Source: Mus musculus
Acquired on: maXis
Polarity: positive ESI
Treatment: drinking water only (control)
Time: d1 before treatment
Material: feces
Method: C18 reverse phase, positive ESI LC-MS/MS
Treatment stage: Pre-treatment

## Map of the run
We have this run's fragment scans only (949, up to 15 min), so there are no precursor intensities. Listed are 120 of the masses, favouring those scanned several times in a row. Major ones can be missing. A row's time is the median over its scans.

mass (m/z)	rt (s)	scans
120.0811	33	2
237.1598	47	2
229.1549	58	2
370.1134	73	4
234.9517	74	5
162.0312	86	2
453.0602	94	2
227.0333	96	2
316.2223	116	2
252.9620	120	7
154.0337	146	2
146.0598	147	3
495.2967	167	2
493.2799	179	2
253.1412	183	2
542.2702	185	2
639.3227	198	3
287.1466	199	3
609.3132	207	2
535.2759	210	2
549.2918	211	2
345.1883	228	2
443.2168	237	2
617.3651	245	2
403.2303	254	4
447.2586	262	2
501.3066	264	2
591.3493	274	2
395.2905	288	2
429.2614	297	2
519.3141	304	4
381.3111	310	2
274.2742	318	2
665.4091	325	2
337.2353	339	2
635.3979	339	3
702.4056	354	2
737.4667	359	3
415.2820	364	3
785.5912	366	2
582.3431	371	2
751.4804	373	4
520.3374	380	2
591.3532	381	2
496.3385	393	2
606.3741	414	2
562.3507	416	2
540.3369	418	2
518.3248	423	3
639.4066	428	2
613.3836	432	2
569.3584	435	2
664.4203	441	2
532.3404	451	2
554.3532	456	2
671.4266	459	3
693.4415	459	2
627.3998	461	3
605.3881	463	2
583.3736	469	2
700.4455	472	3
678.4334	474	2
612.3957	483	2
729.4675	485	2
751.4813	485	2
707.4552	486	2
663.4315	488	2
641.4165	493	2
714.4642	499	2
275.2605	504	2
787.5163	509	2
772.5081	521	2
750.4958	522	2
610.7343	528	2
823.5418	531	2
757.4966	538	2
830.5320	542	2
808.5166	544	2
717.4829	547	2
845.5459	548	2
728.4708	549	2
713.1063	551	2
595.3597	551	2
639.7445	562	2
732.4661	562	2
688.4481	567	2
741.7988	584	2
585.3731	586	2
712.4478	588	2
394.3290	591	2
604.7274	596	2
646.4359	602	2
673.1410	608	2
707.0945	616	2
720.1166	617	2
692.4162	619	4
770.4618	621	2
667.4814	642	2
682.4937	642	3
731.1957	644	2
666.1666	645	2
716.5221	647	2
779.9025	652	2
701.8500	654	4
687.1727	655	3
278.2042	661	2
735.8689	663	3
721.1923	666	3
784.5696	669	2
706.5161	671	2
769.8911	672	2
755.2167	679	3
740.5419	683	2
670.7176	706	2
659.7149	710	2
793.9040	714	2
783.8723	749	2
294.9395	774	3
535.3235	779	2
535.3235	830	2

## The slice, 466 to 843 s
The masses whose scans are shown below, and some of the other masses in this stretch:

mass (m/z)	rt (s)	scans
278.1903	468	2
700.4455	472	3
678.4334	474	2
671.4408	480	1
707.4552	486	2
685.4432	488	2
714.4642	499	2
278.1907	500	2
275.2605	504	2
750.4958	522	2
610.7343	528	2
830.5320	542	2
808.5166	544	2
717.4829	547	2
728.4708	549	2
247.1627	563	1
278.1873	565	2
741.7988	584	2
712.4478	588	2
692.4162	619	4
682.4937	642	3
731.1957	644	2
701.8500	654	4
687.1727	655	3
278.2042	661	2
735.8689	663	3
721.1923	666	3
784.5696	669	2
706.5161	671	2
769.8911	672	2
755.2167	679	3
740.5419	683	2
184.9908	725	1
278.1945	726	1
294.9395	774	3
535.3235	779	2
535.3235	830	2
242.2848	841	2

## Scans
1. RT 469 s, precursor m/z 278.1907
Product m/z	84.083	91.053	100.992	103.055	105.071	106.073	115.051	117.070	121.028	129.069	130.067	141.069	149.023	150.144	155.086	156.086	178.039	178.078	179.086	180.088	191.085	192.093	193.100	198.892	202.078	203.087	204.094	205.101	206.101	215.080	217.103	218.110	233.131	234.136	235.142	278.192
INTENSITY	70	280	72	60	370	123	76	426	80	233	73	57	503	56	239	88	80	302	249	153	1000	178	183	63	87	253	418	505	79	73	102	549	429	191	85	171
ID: Ion formula C20H24N+; adduct and structure open. (p = 0.98). Likely class: Dibenzocycloheptenes. A better scan would help confirm this.
Peak formulas, by exact mass: m/z 91.053 C7H7+; m/z 103.055 C8H7+; m/z 105.071 C8H9+; m/z 117.070 C9H9+; m/z 129.069 C10H9+; m/z 141.069 C11H9+; m/z 155.086 C12H11+; m/z 178.078 C14H10+•; m/z 191.085 C15H11+; m/z 192.093 C15H12+•; m/z 205.101 C16H13+; m/z 233.131 C18H17+; m/z 278.192 C20H24N+ (precursor)

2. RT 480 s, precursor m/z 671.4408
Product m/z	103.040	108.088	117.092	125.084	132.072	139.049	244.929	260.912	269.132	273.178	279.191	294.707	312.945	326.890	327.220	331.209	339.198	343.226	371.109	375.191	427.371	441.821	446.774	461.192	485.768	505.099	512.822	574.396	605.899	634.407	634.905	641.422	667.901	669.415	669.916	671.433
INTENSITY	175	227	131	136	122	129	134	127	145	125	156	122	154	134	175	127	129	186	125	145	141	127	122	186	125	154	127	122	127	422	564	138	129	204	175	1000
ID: Low-mass fragments fit 139.049 C6H7N2O2+, 117.092 C6H13O2+, 103.040 C4H7O3+. No confident formula. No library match.

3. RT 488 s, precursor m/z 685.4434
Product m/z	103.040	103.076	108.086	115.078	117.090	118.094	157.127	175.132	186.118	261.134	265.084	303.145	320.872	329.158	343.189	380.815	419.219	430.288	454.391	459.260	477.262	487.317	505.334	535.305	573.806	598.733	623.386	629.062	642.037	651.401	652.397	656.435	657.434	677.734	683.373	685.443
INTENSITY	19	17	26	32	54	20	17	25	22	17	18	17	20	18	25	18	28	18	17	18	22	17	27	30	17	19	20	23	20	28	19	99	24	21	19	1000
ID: Low-mass fragments fit 103.076 C5H11O2+, 103.040 C4H7O3+. No confident formula. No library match.

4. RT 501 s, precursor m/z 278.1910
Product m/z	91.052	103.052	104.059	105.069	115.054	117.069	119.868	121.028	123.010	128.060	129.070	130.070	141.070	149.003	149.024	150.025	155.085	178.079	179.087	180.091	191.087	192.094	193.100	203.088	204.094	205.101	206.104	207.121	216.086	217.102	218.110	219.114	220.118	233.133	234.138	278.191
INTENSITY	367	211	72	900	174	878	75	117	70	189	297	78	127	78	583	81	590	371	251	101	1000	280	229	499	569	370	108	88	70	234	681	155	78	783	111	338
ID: Ion formula C20H24N+; adduct and structure open. (p = 1.00). Likely class: Dibenzocycloheptenes.
Peak formulas, by exact mass: m/z 105.069 C8H9+; m/z 115.054 C9H7+; m/z 117.069 C9H9+; m/z 129.070 C10H9+; m/z 141.070 C11H9+; m/z 155.085 C12H11+; m/z 192.094 C15H12+•; m/z 193.100 C15H13+; m/z 205.101 C16H13+; m/z 218.110 C17H14+•; m/z 233.133 C18H17+; m/z 278.191 C20H24N+ (precursor)

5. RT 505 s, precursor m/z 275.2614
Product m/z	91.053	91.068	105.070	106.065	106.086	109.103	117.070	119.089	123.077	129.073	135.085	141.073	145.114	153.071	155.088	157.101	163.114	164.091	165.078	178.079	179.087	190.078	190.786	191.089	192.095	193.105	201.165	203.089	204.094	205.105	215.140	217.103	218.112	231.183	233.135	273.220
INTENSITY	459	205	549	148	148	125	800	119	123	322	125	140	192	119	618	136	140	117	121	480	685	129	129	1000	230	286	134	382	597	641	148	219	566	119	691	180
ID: No confident formula. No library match.

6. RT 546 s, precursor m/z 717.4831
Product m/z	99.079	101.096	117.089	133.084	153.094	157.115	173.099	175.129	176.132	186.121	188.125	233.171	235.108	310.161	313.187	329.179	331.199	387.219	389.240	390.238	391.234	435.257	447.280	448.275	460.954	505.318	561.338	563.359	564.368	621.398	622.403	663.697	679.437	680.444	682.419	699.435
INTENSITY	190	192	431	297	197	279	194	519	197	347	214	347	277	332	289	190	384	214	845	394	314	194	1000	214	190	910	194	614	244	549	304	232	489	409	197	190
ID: No confident formula. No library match.

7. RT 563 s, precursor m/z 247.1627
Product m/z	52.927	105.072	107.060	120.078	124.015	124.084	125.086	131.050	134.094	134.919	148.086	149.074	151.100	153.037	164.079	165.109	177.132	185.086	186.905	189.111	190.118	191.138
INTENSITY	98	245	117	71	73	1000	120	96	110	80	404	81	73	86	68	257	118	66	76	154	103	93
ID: Possibly a dimer of the ion at 124.084. No confident formula. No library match.

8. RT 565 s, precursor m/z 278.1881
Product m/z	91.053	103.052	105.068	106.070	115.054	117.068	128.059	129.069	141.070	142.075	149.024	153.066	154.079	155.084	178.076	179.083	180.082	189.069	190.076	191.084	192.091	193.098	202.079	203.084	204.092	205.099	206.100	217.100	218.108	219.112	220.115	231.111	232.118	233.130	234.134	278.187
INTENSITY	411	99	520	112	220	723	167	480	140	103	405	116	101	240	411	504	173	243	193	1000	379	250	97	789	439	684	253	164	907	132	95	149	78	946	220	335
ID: Losses from the precursor: C2H7N to 233.130. Low-mass fragments fit 155.084 C12H11+, 141.070 C11H9+, 129.069 C10H9+, 115.054 C9H7+. No confident formula. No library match.

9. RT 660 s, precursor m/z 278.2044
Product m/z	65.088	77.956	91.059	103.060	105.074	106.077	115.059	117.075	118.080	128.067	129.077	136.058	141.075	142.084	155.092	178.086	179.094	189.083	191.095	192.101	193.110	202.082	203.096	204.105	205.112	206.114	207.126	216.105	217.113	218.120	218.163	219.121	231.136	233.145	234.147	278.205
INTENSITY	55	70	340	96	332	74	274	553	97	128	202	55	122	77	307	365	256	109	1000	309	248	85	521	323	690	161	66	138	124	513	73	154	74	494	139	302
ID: Losses from the precursor: C2H7N to 233.145. No confident formula. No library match.

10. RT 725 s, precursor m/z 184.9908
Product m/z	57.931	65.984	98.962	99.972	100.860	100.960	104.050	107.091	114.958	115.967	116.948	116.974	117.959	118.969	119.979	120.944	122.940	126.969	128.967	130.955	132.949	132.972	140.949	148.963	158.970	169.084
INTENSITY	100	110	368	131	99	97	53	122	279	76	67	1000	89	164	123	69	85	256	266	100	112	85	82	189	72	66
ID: Likely inorganic or metal-containing ion. (p = 0.80)

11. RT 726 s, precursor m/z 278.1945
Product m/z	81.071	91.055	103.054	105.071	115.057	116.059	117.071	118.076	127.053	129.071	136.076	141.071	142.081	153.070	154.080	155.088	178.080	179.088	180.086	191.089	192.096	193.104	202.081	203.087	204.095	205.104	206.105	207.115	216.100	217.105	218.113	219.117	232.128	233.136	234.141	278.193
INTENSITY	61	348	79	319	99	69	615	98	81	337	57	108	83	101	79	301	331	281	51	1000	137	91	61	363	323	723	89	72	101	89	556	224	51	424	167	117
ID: Losses from the precursor: C2H7N to 233.136. Low-mass fragments fit 103.054 C8H7+, 91.055 C7H7+. Commonly read as 91.055 (benzyl or tropylium), though other structures fit. No confident formula. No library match.

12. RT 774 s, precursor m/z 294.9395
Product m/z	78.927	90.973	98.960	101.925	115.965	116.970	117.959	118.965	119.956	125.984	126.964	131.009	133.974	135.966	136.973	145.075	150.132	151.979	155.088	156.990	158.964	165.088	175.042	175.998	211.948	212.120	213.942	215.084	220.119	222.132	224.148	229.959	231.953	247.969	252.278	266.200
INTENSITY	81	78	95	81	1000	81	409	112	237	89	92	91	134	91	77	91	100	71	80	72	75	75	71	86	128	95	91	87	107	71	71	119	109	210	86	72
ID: Likely salt cluster ion. (p = 0.65)

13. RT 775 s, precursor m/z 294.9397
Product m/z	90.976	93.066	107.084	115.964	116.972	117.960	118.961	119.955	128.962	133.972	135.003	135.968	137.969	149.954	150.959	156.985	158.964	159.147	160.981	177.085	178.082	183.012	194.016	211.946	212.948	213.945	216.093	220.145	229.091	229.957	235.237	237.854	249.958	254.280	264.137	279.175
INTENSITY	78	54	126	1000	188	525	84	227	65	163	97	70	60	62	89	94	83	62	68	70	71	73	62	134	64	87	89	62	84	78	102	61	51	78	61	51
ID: Likely salt cluster ion. (p = 0.65)

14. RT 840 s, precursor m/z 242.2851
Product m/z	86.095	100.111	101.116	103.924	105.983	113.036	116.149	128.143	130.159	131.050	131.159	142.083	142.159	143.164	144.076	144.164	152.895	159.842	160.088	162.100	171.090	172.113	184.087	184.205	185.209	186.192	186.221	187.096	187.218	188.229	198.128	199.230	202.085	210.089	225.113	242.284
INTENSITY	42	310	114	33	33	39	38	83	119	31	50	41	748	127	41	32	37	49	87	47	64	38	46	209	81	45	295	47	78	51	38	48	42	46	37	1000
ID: Ion formula C16H36N+; adduct and structure open. (p = 0.97). Likely class: Organonitrogen compounds. A better scan would help confirm this.
Peak formulas, by exact mass: m/z 100.111 C6H14N+; m/z 128.143 C8H18N+; m/z 130.159 C8H20N+; m/z 142.159 C9H20N+; m/z 186.221 C12H28N+; m/z 242.284 C16H36N+ (precursor)

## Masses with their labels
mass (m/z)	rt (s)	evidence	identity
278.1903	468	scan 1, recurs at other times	probably C20H24N+ (perhaps background, or a peak's tail)
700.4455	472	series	likely a PEG-type polymer or detergent, one of a series 44.026 Da apart in neutral mass
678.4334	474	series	likely a PEG-type polymer or detergent, one of a series 44.026 Da apart in neutral mass
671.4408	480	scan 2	no label
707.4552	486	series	likely a PEG-type polymer or detergent, one of a series 44.026 Da apart in neutral mass
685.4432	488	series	likely a PEG-type polymer or detergent, one of a series 44.026 Da apart in neutral mass
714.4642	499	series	likely a PEG-type polymer or detergent, one of a series 44.026 Da apart in neutral mass
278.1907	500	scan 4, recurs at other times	C20H24N+ (perhaps background, or a peak's tail)
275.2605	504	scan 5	no label
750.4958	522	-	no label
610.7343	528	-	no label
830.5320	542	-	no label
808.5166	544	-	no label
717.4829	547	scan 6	no label
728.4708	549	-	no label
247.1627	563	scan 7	no label
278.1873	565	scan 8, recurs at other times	no label (perhaps background, or a peak's tail)
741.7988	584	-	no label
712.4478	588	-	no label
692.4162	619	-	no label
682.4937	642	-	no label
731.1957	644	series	likely a PEG-type polymer or detergent, one of a series 44.026 Da apart in neutral mass
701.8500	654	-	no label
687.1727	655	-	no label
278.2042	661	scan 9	no label
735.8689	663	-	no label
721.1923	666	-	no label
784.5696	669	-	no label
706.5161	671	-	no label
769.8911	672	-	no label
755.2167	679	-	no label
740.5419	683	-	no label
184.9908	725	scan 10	probably an inorganic or metal-containing ion
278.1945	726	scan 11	no label
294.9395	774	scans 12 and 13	probably a salt cluster ion
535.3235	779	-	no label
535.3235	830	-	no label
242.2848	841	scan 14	probably C16H36N+